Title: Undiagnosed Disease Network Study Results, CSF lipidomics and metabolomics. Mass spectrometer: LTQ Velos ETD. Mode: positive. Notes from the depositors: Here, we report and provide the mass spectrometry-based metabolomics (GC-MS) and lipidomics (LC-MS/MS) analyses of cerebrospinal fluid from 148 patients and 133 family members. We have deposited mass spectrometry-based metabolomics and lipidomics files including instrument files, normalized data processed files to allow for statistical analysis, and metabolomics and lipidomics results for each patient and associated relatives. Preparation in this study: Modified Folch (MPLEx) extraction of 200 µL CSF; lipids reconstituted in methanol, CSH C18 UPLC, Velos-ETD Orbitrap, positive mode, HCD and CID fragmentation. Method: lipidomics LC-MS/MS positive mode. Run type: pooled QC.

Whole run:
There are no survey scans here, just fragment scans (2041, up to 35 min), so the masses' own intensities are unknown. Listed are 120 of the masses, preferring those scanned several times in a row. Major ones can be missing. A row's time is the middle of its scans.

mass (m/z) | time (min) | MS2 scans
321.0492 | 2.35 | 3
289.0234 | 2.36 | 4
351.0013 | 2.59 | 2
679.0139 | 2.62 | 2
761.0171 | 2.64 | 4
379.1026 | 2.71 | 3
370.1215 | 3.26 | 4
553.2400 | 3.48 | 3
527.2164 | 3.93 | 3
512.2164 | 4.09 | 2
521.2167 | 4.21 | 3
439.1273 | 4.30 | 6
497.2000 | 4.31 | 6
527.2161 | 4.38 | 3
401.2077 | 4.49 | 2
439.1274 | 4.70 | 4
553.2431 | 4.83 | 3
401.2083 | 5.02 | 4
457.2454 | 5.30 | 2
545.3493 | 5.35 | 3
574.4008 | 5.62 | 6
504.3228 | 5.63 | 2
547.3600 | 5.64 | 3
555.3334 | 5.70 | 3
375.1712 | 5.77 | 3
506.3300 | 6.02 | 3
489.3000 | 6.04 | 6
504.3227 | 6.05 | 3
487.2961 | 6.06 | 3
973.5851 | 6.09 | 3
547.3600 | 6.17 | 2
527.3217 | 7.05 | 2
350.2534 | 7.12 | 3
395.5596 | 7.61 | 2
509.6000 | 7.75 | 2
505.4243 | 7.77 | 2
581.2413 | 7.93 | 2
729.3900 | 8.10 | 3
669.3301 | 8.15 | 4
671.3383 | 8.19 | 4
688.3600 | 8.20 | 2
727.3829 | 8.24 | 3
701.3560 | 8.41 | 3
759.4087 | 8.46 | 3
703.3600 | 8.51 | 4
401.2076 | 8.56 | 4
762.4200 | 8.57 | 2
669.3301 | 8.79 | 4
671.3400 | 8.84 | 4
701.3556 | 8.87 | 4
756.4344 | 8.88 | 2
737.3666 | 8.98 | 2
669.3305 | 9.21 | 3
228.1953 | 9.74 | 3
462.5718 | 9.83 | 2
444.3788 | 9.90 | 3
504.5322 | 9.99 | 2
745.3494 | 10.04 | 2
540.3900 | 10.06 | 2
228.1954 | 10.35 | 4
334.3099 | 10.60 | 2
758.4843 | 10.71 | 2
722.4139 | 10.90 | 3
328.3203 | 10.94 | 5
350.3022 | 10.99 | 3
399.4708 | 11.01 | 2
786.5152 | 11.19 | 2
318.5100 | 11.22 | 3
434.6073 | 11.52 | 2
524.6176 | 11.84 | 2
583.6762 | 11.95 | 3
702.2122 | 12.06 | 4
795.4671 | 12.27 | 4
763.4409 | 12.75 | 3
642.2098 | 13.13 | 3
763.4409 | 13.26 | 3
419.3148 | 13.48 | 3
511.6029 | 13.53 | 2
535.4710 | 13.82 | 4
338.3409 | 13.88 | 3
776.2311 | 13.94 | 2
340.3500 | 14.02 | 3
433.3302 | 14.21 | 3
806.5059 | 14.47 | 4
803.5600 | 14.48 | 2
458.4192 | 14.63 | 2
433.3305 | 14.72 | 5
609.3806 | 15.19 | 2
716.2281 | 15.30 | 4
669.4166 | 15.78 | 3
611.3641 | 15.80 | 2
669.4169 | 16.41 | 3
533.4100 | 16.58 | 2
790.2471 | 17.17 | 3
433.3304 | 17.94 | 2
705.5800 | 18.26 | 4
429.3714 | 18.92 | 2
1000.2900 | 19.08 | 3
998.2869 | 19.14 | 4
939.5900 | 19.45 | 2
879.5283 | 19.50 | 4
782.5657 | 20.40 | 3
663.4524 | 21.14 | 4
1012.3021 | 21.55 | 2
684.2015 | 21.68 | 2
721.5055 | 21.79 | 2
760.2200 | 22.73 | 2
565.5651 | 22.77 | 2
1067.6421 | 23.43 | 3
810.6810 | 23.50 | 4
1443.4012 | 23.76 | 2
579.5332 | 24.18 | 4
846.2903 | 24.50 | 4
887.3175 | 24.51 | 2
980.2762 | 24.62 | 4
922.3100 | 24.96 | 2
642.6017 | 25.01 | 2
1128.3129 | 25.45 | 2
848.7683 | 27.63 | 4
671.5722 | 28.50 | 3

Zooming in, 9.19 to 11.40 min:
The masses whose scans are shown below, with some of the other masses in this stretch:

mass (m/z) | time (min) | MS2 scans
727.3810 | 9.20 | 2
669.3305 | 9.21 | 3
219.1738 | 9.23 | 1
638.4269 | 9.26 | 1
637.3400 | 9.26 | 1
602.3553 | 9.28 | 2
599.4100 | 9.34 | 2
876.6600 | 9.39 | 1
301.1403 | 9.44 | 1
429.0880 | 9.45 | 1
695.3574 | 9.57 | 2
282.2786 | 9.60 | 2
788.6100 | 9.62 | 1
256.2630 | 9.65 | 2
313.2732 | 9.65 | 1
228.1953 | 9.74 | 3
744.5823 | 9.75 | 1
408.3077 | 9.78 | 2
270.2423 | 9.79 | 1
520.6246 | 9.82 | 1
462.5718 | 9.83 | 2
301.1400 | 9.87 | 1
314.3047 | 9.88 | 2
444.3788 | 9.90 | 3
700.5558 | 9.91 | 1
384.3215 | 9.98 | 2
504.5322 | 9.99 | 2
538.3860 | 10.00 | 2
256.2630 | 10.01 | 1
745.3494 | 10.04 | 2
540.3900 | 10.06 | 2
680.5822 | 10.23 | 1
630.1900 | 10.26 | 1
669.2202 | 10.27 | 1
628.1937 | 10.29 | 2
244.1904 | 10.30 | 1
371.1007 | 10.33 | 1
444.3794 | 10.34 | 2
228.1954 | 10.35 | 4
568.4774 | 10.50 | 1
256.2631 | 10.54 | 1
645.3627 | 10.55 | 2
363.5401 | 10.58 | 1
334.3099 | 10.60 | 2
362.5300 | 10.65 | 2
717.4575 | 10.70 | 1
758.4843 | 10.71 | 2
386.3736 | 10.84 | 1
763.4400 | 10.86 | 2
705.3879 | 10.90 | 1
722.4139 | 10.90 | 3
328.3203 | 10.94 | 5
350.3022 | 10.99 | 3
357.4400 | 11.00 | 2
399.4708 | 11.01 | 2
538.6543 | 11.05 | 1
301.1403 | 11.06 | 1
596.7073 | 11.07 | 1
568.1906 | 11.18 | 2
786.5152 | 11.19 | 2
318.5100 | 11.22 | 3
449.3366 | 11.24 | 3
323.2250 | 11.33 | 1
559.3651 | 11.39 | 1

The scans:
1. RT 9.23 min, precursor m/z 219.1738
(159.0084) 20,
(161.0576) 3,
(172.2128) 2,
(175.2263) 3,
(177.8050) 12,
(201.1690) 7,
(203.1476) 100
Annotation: Tentative composition C15H23O+. This scan alone may not settle the call. Much of the strong signal is not assigned to this ion.

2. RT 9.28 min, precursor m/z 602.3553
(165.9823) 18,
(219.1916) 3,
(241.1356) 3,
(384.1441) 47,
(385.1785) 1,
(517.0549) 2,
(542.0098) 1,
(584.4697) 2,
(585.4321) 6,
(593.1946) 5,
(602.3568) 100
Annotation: [M+Na]+ of C34H49N3O5, probably Cn1c(=O)n(Cc2cc(C(C)(C)C)c(O)c(C(C)(C)C)c2)c(=O)n(Cc2cc(C(C)(C)C)c(O)c(C(C)(C)C)c2)c1=O. This scan alone may not settle the call.
Candidates for C34H49N3O5 [M+Na]+, with the chance of each:
0.73 Cn1c(=O)n(Cc2cc(C(C)(C)C)c(O)c(C(C)(C)C)c2)c(=O)n(Cc2cc(C(C)(C)C)c(O)c(C(C)(C)C)c2)c1=O
0.27 not listed

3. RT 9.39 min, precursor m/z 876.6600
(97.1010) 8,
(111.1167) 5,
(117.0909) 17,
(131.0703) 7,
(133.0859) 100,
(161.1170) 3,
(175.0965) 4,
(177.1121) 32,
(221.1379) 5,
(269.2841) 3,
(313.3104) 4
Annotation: Likely formula C44H90O15 ([M+NH4]+, ion C44H94NO15+). Class: Organooxygen compounds.
Candidates for C44H90O15 [M+NH4]+, with the chance of each:
0.48 CCCCCCCCCCCCCCCCOCCOCCOCCOCCOCCOCCOCCOCCOCCOCCOCCOCCOCCOCCO
0.52 not listed
Assigned peaks:
m/z 97.1010 C7H13+
m/z 111.1167 C8H15+
m/z 117.0909 C6H13O2+
m/z 131.0703 C6H11O3+
m/z 133.0859 C6H13O3+
m/z 175.0965 C8H15O4+
m/z 177.1121 C8H17O4+
m/z 221.1379 C10H21O5+
m/z 313.3104 C20H41O2+

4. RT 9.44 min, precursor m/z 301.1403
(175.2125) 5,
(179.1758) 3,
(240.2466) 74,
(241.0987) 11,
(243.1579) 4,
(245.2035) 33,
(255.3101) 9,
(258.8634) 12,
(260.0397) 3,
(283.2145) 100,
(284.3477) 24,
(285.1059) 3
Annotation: The ion is C16H22NaO4+. Another ion of the same compound would help confirm this.

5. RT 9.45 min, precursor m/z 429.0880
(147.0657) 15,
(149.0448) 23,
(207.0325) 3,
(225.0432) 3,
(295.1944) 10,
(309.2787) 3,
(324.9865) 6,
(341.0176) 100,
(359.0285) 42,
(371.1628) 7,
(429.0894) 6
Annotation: Likely siloxane background ion.

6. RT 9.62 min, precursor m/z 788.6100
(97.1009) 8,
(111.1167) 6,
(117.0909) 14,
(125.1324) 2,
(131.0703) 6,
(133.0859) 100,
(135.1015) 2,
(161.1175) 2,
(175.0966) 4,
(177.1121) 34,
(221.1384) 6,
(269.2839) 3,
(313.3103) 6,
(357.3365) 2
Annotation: [M+NH4]+ of C40H82O13; a weak lead is CCCCCCCCCCCCCCCCOCCOCCOCCOCCOCCOCCOCCOCCOCCOCCOCCOCCO or something close to it. Class: Organooxygen compounds.
Assigned peaks:
m/z 97.1009 C7H13+
m/z 111.1167 C8H15+
m/z 117.0909 C6H13O2+
m/z 131.0703 C6H11O3+
m/z 133.0859 C6H13O3+
m/z 177.1121 C8H17O4+
m/z 221.1384 C10H21O5+
m/z 313.3103 C20H41O2+

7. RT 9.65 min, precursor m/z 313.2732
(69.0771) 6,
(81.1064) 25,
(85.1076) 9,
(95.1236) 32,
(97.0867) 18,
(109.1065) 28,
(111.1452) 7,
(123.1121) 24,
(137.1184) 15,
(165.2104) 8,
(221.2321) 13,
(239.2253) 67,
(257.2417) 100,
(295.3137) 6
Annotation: The ion is C19H37O3+. This scan alone may not settle the call. Much of the strong signal is not assigned to this ion.

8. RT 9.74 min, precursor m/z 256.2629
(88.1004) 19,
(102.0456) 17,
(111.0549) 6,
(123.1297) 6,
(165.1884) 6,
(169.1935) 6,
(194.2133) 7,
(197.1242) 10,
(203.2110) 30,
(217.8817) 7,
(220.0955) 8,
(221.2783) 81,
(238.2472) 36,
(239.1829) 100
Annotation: Tentative composition C16H34NO+. This scan alone may not settle the call.

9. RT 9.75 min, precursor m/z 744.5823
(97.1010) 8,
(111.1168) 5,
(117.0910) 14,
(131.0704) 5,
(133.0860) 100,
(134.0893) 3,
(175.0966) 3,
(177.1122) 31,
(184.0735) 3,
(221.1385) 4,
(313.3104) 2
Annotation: [M+NH4]+ of C38H78O12; a weak lead is CCCCCCCCCCCCCCCCOCCOCCOCCOCCOCCOCCOCCOCCOCCOCCOCCO or something close to it.
Assigned peaks:
m/z 97.1010 C7H13+
m/z 111.1168 C8H15+
m/z 117.0910 C6H13O2+
m/z 131.0704 C6H11O3+
m/z 133.0860 C6H13O3+
m/z 177.1122 C8H17O4+

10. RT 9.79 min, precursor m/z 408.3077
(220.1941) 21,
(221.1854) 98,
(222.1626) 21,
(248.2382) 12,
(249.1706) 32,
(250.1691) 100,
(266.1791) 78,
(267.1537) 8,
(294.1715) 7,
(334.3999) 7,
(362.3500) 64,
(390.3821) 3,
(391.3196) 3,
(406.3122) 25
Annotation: Tentative composition C22H43NNaO4+. Another ion of the same compound would help confirm this. Much of the strong signal is not assigned to this ion.

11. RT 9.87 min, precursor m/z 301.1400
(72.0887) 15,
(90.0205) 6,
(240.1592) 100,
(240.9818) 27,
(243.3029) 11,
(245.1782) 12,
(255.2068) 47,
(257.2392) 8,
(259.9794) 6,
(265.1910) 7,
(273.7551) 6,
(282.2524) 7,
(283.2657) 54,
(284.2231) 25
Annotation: Tentative composition C16H22NaO4+. This scan alone may not settle the call.

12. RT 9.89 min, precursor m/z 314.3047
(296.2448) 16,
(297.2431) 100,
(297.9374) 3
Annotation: Tentative composition C19H40NO2+. Much of the strong signal is not assigned to this ion.

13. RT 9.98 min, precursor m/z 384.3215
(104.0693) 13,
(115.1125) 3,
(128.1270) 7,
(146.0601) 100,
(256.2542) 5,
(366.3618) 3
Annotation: Likely formula C21H41N3O3 ([M+H]+, ion C21H42N3O3+). Class: Carboxylic acids and derivatives. This scan alone may not settle the call.
Candidates for C21H41N3O3 [M+H]+, with the chance of each:
0.13 CCCCCCCCCCCCCCCC(=O)NC(=N)N(C)CC(=O)OC (in silico)
0.87 not listed
Assigned peaks:
m/z 146.0601 C9H8NO+

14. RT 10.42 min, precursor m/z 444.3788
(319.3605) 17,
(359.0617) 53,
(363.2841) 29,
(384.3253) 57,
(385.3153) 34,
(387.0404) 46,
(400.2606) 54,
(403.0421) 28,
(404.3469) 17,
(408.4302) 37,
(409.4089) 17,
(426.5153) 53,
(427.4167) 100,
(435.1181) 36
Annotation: Likely siloxane background ion. This scan alone may not settle the call.

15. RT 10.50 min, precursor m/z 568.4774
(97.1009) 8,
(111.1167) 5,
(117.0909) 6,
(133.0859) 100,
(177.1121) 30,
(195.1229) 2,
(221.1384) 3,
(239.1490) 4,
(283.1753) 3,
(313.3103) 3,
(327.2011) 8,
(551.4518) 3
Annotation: [M+NH4]+ of C30H62O8; a weak lead is CCCCCCCCCCCCCCCCOCCOCCOCCOCCOCCOCCOCCO or something close to it. Class: Organooxygen compounds.
Assigned peaks:
m/z 97.1009 C7H13+
m/z 111.1167 C8H15+
m/z 117.0909 C6H13O2+
m/z 327.2011 C14H31O8+

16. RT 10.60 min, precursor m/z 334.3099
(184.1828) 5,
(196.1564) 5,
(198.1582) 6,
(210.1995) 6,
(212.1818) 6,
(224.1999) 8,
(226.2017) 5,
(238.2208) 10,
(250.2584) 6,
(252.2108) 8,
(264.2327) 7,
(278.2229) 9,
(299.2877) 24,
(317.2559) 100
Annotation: Tentative composition C22H40NO+. This scan alone may not settle the call. Much of the strong signal is not assigned to this ion.

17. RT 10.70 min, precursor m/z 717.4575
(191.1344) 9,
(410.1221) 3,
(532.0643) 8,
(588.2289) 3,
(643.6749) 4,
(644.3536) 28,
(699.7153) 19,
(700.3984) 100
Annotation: Tentative composition C42H61N4O6+. This scan alone may not settle the call. Much of the strong signal is not assigned to this ion.

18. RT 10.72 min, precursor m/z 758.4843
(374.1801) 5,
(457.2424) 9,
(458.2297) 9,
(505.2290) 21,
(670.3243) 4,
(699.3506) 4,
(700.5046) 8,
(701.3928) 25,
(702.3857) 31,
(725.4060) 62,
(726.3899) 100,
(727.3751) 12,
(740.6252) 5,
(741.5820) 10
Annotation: Tentative composition C44H64N5O6+. Another ion of the same compound would help confirm this. Much of the strong signal is not assigned to this ion.

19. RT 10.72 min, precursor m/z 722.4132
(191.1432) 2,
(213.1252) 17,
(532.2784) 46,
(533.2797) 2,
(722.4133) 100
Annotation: [M+Na]+ of C42H57N3O6; best candidate, uncertain: Antioxidant TH-1790, Cc1cc(C(C)(C)C)c(O)c(C)c1Cn1c(=O)n(Cc2c(C)cc(C(C)(C)C)c(O)c2C)c(=O)n(Cc2c(C)cc(C(C)(C)C)c(O)c2C)c1=O. Class: Benzene and substituted derivatives.
Candidates for C42H57N3O6 [M+Na]+, with the chance of each:
0.57 Antioxidant TH-1790, Cc1cc(C(C)(C)C)c(O)c(C)c1Cn1c(=O)n(Cc2c(C)cc(C(C)(C)C)c(O)c2C)c(=O)n(Cc2c(C)cc(C(C)(C)C)c(O)c2C)c1=O
0.04 CCc1cc(Cn2c(=O)n(Cc3cc(CC)c(O)c(C(C)(C)C)c3)c(=O)n(Cc3cc(CC)c(O)c(C(C)(C)C)c3)c2=O)cc(C(C)(C)C)c1O
0.04 CC(C)c1cc(Cn2c(=O)n(Cc3cc(C(C)C)c(O)c(C(C)C)c3)c(=O)n(Cc3cc(C(C)C)c(O)c(C(C)C)c3)c2=O)cc(C(C)C)c1O
0.35 not listed
Assigned peaks:
m/z 191.1432 C13H19O+
m/z 213.1252 C13H18NaO+
m/z 532.2784 C29H39N3NaO5+
m/z 722.4133 C42H57N3NaO6+ precursor

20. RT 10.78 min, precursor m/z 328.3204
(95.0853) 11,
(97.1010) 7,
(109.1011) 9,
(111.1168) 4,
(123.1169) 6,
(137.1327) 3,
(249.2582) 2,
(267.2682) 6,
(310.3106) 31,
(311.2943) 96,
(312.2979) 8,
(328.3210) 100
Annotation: [M+H]+ of C20H41NO2; probably NAE 18:0, CCCCCCCCCCCCCCCCCC(=O)NCCO or a near isomer. Class: Organonitrogen compounds.
Assigned peaks:
m/z 95.0853 C7H11+
m/z 97.1010 C7H13+
m/z 109.1011 C8H13+
m/z 111.1168 C8H15+
m/z 123.1169 C9H15+
m/z 267.2682 C18H35O+ loss of C2H7NO
m/z 310.3106 C20H40NO+ loss of H2O
m/z 311.2943 C20H39O2+ loss of NH3
m/z 328.3210 C20H42NO2+ precursor

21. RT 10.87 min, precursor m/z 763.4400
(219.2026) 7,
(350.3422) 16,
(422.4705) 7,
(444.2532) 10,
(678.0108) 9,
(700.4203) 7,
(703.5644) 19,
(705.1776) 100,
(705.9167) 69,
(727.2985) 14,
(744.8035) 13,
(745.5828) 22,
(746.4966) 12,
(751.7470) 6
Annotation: Tentative composition C44H60N4NaO6+. Another ion of the same compound would help confirm this.

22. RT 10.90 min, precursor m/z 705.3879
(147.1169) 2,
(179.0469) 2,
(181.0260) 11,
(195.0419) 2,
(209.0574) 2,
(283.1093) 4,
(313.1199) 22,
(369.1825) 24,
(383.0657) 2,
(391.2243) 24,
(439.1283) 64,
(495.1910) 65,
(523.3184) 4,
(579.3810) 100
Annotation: Tentative composition C42H54N2NaO6+. Another ion of the same compound would help confirm this.
Assigned peaks:
m/z 181.0260 C10H6NaO2+
m/z 313.1199 C20H18NaO2+
m/z 369.1825 C24H26NaO2+
m/z 391.2243 C24H32NaO3+
m/z 439.1283 C26H19N2O5+
m/z 495.1910 C30H27N2O5+
m/z 523.3184 C34H44NaO3+
m/z 579.3810 C38H52NaO3+

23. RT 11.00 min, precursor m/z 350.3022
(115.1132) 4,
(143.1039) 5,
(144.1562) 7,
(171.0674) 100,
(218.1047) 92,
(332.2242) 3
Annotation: This mass peaks at the same time as that of scan 20, and together they fit one molecule, C20H41NO2, as [M+H]+ there and [M+Na]+ here. The ion is then C20H41NNaO2+.

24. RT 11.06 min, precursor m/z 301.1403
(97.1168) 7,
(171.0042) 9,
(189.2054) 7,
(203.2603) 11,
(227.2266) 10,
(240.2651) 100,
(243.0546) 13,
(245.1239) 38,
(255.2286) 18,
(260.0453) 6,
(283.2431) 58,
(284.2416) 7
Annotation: The ion is C16H22NaO4+. Another ion of the same compound would help confirm this.

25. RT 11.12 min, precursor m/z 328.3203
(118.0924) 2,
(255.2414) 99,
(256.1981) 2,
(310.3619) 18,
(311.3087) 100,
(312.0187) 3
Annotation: Tentative composition C20H42NO2+. Much of the strong signal is not assigned to this ion.

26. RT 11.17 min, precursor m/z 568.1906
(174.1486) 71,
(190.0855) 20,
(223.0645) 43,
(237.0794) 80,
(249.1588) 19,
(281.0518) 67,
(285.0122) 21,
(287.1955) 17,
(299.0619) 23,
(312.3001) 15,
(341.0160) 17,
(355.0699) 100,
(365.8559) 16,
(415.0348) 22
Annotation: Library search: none. Formula: undetermined. Fragments with one fitting formula: 174.1486 C9H20NO2+.

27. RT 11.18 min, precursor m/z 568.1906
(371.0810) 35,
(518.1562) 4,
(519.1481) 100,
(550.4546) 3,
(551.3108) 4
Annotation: Likely siloxane background ion. This scan alone may not settle the call.

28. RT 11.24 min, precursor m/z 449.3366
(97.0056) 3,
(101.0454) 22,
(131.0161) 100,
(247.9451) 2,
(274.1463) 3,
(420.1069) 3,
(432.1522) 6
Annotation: Tentative composition C26H45N2O4+. This scan alone may not settle the call. Much of the strong signal is not assigned to this ion.

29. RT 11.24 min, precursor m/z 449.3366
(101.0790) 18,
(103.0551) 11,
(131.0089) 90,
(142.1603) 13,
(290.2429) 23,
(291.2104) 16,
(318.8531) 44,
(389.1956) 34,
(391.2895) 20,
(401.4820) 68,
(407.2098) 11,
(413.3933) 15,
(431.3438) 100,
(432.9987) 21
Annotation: Tentative composition C26H45N2O4+. This scan alone may not settle the call. Much of the strong signal is not assigned to this ion.

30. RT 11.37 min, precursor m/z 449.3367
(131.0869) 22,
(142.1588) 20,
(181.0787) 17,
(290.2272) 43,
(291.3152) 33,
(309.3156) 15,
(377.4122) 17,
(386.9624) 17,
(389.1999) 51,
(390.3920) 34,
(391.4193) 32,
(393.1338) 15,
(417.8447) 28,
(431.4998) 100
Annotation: The ion is C26H45N2O4+. This scan alone may not settle the call. Much of the strong signal is not assigned to this ion.

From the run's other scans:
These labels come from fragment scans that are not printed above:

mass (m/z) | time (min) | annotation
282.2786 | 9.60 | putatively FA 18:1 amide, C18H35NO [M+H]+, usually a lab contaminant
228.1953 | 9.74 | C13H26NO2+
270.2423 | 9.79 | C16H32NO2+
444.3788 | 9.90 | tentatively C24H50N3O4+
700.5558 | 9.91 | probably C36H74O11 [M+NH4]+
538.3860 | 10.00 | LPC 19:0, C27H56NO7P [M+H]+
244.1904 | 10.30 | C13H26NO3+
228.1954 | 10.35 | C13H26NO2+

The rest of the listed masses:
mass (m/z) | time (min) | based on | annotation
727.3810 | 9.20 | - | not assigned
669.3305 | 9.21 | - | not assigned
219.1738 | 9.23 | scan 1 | tentatively C15H23O+ (the spectrum may be mixed)
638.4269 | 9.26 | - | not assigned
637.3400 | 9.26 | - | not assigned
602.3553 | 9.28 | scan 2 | likely Cn1c(=O)n(Cc2cc(C(C)(C)C)c(O)c(C(C)(C)C)c2)c(=O)n(Cc2cc(C(C)(C)C)c(O)c(C(C)(C)C)c2)c1=O, C34H49N3O5 [M+Na]+, usually a lab contaminant
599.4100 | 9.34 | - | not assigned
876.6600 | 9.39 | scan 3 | probably C44H90O15 [M+NH4]+
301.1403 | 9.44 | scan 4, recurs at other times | probably C16H22NaO4+ (perhaps background, or a peak's tail)
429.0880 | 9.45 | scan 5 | probably a siloxane background ion
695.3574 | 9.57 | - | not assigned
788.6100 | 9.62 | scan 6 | tentatively CCCCCCCCCCCCCCCCOCCOCCOCCOCCOCCOCCOCCOCCOCCOCCOCCOCCO or an isomer, C40H82O13 [M+NH4]+, usually a lab contaminant
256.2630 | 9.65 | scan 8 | tentatively C16H34NO+
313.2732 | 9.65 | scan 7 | probably C19H37O3+ (the spectrum may be mixed)
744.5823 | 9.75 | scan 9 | tentatively CCCCCCCCCCCCCCCCOCCOCCOCCOCCOCCOCCOCCOCCOCCOCCOCCO or an isomer, C38H78O12 [M+NH4]+, usually a lab contaminant
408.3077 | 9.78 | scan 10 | tentatively C22H43NNaO4+ (the spectrum may be mixed)
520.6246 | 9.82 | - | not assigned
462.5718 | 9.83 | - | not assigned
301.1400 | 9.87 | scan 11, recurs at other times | tentatively C16H22NaO4+ (perhaps background, or a peak's tail)
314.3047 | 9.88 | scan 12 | tentatively C19H40NO2+ (the spectrum may be mixed)
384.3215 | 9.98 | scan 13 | probably C21H41N3O3 [M+H]+
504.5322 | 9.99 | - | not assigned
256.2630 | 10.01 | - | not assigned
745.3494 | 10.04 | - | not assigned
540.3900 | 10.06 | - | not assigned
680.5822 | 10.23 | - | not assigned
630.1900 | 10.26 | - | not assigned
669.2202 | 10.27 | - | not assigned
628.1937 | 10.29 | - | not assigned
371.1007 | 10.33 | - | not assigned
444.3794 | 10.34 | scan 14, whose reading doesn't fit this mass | not assigned
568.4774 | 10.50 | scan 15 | tentatively CCCCCCCCCCCCCCCCOCCOCCOCCOCCOCCOCCOCCO or an isomer, C30H62O8 [M+NH4]+, usually a lab contaminant
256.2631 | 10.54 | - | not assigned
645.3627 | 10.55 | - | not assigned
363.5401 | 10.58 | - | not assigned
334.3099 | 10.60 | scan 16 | tentatively C22H40NO+ (the spectrum may be mixed)
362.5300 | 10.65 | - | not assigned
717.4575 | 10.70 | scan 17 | tentatively C42H61N4O6+ (the spectrum may be mixed)
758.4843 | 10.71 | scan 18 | tentatively C44H64N5O6+ (the spectrum may be mixed)
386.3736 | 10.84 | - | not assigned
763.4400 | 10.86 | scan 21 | tentatively C44H60N4NaO6+
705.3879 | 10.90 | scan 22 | tentatively C42H54N2NaO6+
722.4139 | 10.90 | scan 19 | tentatively Antioxidant TH-1790, C42H57N3O6 [M+Na]+, usually a lab contaminant
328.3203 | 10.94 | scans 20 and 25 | likely NAE 18:0 or an isomer, C20H41NO2 [M+H]+
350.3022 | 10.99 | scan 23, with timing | probably [M+Na]+ of the molecule that gives 328.3203 (likely NAE 18:0 or an isomer)
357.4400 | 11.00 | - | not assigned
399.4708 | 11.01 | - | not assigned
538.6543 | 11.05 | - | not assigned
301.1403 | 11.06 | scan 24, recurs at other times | probably C16H22NaO4+ (perhaps background, or a peak's tail)
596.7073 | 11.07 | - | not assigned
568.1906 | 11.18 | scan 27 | probably a siloxane background ion
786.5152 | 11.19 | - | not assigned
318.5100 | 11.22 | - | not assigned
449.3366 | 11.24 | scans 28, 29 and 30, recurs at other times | tentatively C26H45N2O4+ (the spectrum may be mixed) (perhaps background, or a peak's tail)
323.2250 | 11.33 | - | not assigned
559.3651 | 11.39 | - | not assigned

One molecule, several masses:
- At 10.94 min, 2 masses probably come from one molecule, likely NAE 18:0 or an isomer (C20H41NO2): 328.3203 [M+H]+ and 350.3022 [M+Na]+.